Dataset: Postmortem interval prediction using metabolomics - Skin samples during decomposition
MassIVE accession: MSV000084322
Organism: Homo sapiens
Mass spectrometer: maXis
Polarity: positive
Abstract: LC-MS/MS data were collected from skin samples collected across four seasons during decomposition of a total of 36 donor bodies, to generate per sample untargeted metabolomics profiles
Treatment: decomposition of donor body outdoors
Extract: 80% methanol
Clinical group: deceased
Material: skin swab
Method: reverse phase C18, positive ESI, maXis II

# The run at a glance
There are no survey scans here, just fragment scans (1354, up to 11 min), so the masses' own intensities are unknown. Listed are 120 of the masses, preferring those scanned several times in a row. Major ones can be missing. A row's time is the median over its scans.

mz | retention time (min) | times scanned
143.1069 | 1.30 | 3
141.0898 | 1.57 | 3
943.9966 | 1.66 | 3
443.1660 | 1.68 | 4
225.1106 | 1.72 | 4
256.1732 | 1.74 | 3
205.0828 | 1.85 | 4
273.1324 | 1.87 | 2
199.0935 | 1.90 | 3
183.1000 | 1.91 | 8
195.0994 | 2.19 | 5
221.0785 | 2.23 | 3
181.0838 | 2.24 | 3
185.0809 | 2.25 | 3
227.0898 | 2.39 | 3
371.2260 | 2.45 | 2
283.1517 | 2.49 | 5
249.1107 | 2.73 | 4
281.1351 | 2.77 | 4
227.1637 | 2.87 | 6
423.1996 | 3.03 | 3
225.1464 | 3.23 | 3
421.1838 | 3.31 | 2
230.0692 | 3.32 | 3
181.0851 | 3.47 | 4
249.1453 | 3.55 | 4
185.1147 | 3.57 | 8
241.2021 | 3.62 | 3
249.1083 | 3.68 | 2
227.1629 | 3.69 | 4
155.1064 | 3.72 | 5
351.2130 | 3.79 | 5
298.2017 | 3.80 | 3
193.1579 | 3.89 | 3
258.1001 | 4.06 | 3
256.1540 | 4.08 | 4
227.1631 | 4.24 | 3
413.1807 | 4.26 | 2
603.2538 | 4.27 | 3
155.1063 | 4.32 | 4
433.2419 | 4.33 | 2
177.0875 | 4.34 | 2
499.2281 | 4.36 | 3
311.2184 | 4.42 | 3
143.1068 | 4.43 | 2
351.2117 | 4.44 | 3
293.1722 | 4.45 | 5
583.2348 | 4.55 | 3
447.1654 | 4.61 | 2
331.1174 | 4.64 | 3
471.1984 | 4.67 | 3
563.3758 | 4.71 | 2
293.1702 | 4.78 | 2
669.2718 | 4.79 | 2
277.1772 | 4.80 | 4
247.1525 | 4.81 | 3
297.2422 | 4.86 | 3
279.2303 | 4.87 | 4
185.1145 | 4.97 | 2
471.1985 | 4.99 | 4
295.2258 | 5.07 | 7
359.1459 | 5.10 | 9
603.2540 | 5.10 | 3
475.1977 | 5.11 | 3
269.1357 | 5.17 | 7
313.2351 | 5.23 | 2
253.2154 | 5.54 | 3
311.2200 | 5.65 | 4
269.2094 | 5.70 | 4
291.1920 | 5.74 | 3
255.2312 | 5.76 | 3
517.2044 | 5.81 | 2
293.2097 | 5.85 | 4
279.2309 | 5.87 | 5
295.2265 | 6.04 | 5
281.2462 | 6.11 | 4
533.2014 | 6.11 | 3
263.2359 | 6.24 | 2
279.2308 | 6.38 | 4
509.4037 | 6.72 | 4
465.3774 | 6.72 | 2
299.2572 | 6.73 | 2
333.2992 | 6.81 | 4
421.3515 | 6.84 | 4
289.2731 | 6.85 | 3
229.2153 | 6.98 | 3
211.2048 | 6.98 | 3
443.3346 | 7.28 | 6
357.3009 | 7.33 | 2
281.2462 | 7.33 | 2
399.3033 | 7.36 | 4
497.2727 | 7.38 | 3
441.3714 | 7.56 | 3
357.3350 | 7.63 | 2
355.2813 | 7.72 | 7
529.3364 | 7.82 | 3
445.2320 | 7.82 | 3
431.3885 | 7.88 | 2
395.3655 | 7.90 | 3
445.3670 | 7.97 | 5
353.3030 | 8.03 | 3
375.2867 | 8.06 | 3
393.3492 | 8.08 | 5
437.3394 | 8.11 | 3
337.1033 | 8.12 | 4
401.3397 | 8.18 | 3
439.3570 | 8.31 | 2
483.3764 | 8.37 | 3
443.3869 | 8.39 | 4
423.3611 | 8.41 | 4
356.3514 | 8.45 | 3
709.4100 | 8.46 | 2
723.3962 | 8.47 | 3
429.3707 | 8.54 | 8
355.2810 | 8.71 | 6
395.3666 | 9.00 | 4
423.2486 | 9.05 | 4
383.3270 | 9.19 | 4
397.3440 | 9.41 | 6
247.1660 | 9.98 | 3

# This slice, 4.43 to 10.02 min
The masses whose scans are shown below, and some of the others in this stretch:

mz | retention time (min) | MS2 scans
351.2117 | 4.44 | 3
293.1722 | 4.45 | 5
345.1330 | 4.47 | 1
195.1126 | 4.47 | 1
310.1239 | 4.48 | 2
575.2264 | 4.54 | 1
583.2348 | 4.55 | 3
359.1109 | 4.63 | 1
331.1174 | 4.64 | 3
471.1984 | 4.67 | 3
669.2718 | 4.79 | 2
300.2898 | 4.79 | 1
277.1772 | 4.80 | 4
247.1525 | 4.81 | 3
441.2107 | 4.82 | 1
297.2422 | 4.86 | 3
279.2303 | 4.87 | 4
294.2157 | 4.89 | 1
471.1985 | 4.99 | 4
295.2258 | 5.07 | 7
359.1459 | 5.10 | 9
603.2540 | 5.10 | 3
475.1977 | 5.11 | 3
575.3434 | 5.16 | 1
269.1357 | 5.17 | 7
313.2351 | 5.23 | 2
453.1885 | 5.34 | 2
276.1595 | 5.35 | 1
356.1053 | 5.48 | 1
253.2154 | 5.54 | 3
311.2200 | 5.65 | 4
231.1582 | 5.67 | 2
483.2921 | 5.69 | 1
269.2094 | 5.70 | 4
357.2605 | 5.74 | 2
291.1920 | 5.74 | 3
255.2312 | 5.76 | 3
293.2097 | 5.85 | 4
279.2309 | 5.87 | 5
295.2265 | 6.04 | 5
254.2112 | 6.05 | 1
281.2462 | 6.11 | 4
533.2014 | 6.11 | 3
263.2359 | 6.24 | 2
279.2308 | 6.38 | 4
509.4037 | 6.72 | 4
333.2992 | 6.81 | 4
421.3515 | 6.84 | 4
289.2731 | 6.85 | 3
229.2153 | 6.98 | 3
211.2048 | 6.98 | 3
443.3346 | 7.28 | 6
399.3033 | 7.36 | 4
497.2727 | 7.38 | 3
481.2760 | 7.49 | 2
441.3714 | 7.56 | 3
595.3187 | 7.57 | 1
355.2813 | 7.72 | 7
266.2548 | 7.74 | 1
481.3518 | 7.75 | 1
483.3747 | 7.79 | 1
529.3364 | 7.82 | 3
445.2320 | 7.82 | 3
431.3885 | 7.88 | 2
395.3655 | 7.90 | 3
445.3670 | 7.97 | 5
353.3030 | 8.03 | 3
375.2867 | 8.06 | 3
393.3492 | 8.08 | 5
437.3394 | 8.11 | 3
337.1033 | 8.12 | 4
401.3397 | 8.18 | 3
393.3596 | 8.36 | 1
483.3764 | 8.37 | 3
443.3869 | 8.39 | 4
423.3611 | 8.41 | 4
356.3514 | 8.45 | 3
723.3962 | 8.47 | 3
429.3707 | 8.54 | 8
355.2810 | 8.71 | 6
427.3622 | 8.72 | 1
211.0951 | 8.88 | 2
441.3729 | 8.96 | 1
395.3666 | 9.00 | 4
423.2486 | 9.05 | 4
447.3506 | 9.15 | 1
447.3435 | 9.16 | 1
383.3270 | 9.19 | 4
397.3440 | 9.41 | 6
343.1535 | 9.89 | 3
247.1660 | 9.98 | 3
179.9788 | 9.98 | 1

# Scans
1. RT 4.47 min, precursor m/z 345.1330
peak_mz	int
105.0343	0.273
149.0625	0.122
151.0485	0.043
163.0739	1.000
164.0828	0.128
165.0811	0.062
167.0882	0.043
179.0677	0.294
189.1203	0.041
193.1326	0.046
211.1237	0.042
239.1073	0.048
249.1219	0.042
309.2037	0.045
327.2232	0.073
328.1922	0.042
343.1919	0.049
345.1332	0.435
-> Ion C19H21O6+, likely [M+H]+ of C19H20O6; structure open.
Peaks:
  345.1332: C19H21O6+ (precursor)
  239.1073: C16H15O2+
  163.0739: C10H11O2+
  105.0343: C7H5O+

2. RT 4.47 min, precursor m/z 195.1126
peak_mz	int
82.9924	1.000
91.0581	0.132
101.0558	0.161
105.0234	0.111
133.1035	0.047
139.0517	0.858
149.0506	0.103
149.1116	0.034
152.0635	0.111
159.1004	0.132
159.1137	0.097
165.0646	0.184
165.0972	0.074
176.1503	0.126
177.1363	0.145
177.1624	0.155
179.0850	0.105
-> Best ion formula, uncertain: C8H20O3P+. This scan alone may not settle the call. Much of the strong signal is not assigned to this ion.

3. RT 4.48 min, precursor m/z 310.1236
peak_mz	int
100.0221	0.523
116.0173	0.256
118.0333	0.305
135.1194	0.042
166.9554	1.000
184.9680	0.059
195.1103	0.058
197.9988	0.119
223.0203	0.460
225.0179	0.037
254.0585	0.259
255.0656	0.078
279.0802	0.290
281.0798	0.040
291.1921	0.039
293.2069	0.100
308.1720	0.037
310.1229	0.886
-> Ion C12H25NO4PS+, likely [M+H]+ of C12H24NO4PS; structure open.
Peaks:
  310.1229: C12H25NO4PS+ (precursor)
  279.0802: C11H20O4PS+ loss of CH5N
  254.0585: C8H17NO4PS+ loss of C4H8
  223.0203: C7H12O4PS+ loss of C5H13N
  197.9988: C4H9NO4PS+
  166.9554: C3H4O4PS+
  118.0333: C4H8NOS+
  116.0173: C4H6NOS+
  100.0221: C4H6NS+

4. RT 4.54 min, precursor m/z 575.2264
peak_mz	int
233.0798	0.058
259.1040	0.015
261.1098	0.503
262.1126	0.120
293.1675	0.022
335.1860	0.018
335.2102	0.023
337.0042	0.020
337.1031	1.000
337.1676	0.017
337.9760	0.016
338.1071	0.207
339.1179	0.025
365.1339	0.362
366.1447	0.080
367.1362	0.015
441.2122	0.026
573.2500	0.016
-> Ion C31H36NaO9+, likely [M+Na]+ of C31H36O9; structure open.
Peaks:
  365.1339: C20H22NaO5+
  337.1031: C18H18NaO5+

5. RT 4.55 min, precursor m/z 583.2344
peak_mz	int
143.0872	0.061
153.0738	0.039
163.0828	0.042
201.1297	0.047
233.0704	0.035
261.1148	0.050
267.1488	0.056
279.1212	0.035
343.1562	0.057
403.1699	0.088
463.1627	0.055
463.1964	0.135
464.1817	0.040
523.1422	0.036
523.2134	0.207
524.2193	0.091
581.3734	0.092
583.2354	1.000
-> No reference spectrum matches. No confident formula. Mass differences fit C2H4O2 to 523.2134, C6H12O6 to 403.1699.

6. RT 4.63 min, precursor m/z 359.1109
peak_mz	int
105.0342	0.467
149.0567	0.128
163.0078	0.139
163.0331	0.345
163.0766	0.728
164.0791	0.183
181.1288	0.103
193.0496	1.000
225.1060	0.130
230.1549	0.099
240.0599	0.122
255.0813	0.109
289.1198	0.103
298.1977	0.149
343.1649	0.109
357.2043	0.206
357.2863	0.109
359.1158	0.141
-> Best ion formula, uncertain: C19H19O7+.
Peaks:
  359.1158: C19H19O7+ (precursor)
  193.0496: C10H9O4+
  163.0766: C10H11O2+
  105.0342: C7H5O+

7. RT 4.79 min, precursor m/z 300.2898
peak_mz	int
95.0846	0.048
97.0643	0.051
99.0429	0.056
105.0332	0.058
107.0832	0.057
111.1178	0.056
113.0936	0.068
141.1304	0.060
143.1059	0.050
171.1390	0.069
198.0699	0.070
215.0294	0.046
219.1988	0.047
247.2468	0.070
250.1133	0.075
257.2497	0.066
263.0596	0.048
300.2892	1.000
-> Best ion formula, uncertain: C18H38NO2+.

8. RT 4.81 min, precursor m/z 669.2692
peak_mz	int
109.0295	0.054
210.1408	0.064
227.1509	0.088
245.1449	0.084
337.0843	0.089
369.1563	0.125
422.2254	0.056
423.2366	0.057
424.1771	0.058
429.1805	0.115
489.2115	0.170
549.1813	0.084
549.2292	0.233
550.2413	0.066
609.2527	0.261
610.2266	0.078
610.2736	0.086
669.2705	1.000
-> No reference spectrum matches. No confident formula. Mass differences fit C2H4O2 to 609.2527, C6H12O6 to 489.2115.

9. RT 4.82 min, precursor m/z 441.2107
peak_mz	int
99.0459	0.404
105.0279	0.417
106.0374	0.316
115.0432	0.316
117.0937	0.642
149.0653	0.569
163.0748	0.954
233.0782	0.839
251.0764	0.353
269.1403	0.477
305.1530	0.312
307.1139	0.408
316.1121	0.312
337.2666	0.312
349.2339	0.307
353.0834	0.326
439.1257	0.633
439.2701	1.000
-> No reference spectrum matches. No confident formula. Low-mass fragments fit 99.0459 C5H7O2+.

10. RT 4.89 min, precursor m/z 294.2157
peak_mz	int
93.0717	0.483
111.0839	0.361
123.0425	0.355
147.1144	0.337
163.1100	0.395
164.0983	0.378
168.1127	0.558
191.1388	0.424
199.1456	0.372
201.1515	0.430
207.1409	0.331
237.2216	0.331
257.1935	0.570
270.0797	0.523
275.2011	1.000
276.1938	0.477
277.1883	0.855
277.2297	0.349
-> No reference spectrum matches. No confident formula. Mass differences fit NH3 to 277.1883. Low-mass fragments fit 93.0717 C7H9+.

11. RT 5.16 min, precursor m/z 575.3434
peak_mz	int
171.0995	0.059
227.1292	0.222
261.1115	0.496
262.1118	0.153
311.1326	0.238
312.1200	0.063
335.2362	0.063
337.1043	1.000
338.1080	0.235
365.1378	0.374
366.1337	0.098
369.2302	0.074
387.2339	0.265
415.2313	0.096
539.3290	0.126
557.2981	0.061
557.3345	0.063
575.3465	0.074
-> Best ion formula, uncertain: C29H51O11+. This scan alone may not settle the call. Much of the strong signal is not assigned to this ion.

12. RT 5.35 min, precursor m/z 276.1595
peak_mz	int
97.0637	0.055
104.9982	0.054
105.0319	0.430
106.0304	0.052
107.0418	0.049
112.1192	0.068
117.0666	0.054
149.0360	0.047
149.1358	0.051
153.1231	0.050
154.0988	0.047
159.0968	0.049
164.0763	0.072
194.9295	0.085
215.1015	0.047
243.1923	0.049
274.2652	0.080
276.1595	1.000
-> Best ion formula, uncertain: C16H22NO3+. This scan alone may not settle the call.

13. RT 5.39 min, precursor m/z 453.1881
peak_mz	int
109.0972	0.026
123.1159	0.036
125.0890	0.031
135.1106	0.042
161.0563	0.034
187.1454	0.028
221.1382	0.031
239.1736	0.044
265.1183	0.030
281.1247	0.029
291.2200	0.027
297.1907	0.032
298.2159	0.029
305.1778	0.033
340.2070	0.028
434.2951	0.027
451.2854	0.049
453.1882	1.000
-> Best ion formula, uncertain: C24H30NaO7+. Another ion of the same compound would help confirm this.

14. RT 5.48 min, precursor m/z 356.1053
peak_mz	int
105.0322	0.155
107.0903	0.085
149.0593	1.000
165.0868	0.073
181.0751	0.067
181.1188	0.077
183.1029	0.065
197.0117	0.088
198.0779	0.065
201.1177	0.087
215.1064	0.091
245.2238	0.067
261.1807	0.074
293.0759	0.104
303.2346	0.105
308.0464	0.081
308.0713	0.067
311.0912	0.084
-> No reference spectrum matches. Candidate ion formulas, none certain: C16H17F3N3OS+, score 0.89. Top candidate: [M+H]+ of C16H16F3N3OS. If C16H17F3N3OS+: peaks explained: 308.0464 C14H9F3N3S+, 215.1064 C12H14F3+, 201.1177 C10H15F2N2+, 181.0751 C12H9N2+, 165.0868 C6H14FN2S+.

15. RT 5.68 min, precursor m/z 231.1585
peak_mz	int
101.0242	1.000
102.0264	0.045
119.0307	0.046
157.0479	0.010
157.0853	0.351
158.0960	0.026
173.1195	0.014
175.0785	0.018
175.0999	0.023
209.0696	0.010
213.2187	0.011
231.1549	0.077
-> [M+H]+ of C12H22O4, probably Dibutyl succinate, CCCCOC(=O)CCC(=O)OCCCC.
Structure candidates for C12H22O4 [M+H]+, most likely first:
  Dibutyl succinate, CCCCOC(=O)CCC(=O)OCCCC (82%)
  other (18%)
Peaks:
  157.0853: C8H13O3+ (*C(=O)CCC(=O)OCCCC)
  101.0242: C4H5O3+

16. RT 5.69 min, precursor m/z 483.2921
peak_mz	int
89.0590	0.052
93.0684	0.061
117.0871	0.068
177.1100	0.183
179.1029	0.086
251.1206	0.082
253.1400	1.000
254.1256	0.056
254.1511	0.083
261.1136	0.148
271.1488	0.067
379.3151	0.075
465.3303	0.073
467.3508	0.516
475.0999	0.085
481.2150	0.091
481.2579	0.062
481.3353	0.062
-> Comes out with scan 15, and the two masses fit one molecule, C12H22O4, as [M+H]+ there and [2M+Na]+ here. So this ion is probably C24H44NaO8+.
Peaks:
  271.1488: C12H24NaO5+
  261.1136: C15H17O4+
  253.1400: C12H22NaO4+
  179.1029: C9H16NaO2+
  89.0590: C4H9O2+

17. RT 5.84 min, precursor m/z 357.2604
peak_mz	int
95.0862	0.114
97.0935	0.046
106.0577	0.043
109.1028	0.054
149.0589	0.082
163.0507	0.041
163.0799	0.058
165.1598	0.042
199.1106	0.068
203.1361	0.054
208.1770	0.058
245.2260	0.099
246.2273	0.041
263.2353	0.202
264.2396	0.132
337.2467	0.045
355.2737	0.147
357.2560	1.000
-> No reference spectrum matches. No confident formula. Low-mass fragments fit 109.1028 C8H13+, 95.0862 C7H11+.

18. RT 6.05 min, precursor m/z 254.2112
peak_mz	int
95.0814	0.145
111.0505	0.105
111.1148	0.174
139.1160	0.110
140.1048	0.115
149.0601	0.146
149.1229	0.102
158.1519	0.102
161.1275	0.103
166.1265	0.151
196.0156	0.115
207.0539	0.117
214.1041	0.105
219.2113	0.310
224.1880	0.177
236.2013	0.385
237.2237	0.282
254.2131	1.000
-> Best ion formula, uncertain: C15H28NO2+. Much of the strong signal is not assigned to this ion.

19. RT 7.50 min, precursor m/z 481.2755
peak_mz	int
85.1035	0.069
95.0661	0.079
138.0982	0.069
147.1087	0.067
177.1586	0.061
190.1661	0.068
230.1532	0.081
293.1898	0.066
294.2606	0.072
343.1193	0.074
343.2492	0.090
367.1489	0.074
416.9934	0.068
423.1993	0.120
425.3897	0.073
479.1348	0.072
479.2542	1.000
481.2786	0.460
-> Best ion formula, uncertain: C24H42NaO8+. Another ion of the same compound would help confirm this.

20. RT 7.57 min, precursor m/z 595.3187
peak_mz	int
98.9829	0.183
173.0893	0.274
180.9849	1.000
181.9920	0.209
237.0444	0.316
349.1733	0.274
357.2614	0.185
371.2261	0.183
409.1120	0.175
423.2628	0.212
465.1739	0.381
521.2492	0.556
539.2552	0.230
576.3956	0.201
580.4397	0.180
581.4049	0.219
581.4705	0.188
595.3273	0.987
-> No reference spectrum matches. No confident formula. Mass differences fit C4H8 to 539.2552.

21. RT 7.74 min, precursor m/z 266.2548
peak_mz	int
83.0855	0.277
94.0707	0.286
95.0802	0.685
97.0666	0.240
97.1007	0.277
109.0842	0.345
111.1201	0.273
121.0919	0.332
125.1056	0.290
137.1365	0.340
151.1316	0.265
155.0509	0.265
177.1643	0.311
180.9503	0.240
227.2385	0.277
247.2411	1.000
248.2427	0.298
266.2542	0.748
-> Best ion formula, uncertain: C18H33O+. The selected precursor is its M+1 isotope peak.

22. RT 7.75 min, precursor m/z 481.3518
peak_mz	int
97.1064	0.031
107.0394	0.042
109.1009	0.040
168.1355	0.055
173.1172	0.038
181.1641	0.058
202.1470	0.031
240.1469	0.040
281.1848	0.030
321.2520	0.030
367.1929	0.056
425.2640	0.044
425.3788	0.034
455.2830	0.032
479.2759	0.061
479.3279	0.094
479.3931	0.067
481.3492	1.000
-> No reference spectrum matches. No confident formula.

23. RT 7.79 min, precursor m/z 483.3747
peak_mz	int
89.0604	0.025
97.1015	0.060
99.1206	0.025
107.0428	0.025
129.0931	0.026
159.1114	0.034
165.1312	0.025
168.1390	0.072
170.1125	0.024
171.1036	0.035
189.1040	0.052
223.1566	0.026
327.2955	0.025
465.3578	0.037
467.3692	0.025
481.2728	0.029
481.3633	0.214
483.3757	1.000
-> Best ion formula, uncertain: C30H52NaO3+. Another ion of the same compound would help confirm this.

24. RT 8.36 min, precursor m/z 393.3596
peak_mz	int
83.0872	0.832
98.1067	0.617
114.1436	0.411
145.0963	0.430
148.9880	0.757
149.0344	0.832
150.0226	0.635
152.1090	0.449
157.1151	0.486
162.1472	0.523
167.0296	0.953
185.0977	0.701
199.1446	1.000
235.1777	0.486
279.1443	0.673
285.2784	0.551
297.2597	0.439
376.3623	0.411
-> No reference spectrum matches. No confident formula. Low-mass fragments fit 162.1472 C8H20NO2+, 83.0872 C6H11+.

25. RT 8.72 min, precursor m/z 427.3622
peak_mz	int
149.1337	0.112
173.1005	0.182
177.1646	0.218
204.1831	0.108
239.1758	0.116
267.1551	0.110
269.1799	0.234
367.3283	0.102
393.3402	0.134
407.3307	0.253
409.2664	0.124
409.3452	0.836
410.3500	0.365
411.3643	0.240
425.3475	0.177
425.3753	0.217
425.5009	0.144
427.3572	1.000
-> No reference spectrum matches. No confident formula. Low-mass fragments fit 149.1337 C11H17+.

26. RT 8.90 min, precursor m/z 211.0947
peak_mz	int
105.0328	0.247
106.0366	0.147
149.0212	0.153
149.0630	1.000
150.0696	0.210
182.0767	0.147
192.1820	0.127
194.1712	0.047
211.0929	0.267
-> Ion formula C11H15O4+; adduct and structure open. This scan alone may not settle the call. Much of the strong signal is not assigned to this ion.

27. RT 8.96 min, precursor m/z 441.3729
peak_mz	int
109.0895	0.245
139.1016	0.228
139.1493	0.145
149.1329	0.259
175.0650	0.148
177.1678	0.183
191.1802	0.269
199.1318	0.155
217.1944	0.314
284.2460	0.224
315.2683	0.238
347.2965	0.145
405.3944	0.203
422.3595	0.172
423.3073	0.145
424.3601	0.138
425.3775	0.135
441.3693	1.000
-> Best ion formula, uncertain: C30H49O2+. Much of the strong signal is not assigned to this ion.

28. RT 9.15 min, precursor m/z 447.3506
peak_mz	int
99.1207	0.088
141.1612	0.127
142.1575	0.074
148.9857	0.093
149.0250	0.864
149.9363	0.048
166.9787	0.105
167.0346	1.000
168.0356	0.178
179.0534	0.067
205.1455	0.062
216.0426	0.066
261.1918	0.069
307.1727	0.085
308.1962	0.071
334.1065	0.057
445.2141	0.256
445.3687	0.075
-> Tentatively CC(CC(=O)OCC(C)(C)C)C1CCC2C3C(O)CC4CC(=O)CCC4(C)C3CCC12C or a related isomer (C28H46O4, [M+H]+). Class: Benzene and substituted derivatives. This scan alone may not settle the call.
Peaks:
  205.1455: C10H21O4+
  167.0346: C8H7O4+
  149.0250: C8H5O3+

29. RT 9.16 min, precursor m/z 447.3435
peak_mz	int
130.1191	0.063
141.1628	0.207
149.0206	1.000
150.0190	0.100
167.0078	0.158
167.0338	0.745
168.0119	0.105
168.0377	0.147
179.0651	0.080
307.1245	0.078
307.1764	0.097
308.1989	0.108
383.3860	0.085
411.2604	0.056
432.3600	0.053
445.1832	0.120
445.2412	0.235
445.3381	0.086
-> Ion C28H47O4+, likely [M+H]+ of C28H46O4; structure open. Much of the strong signal is not assigned to this ion.

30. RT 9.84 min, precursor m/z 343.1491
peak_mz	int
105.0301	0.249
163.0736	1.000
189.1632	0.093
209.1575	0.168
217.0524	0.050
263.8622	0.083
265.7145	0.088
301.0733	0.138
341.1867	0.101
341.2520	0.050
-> Ion formula C20H23O5+; adduct and structure open. This scan alone may not settle the call. Much of the strong signal is not assigned to this ion.

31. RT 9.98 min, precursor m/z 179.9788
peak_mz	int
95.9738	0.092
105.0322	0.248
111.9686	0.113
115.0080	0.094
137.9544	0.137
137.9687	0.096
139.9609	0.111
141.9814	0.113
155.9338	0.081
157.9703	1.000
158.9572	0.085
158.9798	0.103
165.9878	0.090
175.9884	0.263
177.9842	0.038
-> Reads as inorganic or metal-containing ion. This scan alone may not settle the call.

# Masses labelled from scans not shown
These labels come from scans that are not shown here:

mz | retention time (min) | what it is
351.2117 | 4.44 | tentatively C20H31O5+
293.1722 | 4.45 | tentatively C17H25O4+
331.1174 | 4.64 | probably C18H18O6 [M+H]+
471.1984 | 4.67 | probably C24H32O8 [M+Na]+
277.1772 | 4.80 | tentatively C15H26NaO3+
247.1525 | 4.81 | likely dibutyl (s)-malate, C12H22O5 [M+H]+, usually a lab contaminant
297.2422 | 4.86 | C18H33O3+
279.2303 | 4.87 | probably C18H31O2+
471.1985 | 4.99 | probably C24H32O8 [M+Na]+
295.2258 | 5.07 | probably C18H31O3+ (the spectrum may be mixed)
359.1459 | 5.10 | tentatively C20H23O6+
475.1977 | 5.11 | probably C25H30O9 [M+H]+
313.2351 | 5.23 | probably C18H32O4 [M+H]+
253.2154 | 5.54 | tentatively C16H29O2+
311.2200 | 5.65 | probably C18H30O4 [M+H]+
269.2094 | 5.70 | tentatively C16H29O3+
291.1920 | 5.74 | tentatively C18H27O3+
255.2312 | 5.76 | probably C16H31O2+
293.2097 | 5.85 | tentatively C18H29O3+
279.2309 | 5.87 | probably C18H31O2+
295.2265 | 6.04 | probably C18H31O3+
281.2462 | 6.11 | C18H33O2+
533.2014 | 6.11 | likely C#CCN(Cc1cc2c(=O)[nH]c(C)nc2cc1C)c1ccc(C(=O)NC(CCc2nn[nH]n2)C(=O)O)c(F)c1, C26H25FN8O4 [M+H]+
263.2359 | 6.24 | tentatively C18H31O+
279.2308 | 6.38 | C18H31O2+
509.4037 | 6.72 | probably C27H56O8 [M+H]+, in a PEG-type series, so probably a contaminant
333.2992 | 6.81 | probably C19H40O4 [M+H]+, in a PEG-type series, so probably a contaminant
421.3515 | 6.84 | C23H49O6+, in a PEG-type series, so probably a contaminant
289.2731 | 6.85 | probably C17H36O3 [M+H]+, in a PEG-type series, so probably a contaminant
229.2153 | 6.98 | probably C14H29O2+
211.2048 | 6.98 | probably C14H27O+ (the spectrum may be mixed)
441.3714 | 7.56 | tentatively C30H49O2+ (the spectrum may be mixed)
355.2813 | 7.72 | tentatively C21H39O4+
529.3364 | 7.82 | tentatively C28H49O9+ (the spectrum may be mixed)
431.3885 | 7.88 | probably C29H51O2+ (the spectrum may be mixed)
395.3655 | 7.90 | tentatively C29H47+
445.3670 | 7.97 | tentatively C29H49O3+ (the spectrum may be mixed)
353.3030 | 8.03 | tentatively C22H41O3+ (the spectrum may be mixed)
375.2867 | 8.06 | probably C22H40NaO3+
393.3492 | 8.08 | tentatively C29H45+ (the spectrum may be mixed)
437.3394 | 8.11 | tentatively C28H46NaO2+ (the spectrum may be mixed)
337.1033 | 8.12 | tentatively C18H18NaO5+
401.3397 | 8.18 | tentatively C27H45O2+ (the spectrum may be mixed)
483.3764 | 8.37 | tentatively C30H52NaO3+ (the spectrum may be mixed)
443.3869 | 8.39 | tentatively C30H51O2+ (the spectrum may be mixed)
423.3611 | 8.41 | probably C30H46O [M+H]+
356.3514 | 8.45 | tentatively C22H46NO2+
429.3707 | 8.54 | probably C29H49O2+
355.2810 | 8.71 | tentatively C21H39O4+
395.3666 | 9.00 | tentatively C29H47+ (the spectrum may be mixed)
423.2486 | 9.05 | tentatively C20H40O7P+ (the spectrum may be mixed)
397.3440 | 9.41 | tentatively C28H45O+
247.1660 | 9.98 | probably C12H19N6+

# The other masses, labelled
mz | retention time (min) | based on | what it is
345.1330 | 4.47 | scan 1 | probably C19H20O6 [M+H]+
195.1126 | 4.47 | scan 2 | tentatively C8H20O3P+ (the spectrum may be mixed)
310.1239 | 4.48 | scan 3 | probably C12H24NO4PS [M+H]+
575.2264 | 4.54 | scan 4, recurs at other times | probably C31H36O9 [M+Na]+ (perhaps background, or a peak's tail)
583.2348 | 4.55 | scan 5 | unassigned
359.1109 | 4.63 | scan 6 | tentatively C19H19O7+
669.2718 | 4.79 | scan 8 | unassigned
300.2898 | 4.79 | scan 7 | tentatively C18H38NO2+
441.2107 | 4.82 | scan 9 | unassigned
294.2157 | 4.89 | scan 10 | unassigned
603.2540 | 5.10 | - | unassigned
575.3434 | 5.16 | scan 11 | tentatively C29H51O11+ (the spectrum may be mixed)
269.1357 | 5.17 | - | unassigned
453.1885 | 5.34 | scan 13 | tentatively C24H30NaO7+
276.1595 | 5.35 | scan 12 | tentatively C16H22NO3+
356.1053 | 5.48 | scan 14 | unassigned
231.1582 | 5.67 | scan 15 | likely Dibutyl succinate, C12H22O4 [M+H]+, usually a lab contaminant
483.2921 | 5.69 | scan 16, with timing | probably [2M+Na]+ of the molecule that gives 231.1582 (likely Dibutyl succinate), usually a lab contaminant
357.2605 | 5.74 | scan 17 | unassigned
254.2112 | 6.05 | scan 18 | tentatively C15H28NO2+ (the spectrum may be mixed)
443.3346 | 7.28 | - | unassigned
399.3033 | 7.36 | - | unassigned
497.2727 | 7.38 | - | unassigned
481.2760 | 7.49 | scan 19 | tentatively C24H42NaO8+
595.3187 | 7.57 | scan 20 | unassigned
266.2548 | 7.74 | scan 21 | perhaps an isotope peak of C18H33O+
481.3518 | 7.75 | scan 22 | unassigned
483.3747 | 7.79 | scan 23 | tentatively C30H52NaO3+
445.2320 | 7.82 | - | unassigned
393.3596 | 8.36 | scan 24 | unassigned
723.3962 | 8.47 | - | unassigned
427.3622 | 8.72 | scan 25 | unassigned
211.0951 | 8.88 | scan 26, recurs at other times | probably C11H15O4+ (the spectrum may be mixed) (perhaps background, or a peak's tail)
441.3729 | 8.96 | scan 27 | tentatively C30H49O2+ (the spectrum may be mixed)
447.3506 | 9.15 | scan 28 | tentatively CC(CC(=O)OCC(C)(C)C)C1CCC2C3C(O)CC4CC(=O)CCC4(C)C3CCC12C or an isomer, C28H46O4 [M+H]+
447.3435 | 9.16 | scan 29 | probably C28H46O4 [M+H]+ (the spectrum may be mixed)
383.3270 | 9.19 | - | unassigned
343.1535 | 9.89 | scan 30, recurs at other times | probably C20H23O5+ (the spectrum may be mixed) (perhaps background, or a peak's tail)
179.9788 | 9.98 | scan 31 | probably an inorganic or metal-containing ion

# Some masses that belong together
- At 5.67 min, 2 masses probably come from one molecule, likely Dibutyl succinate (C12H22O4), usually a lab contaminant: 231.1582 [M+H]+ and 483.2921 [2M+Na]+.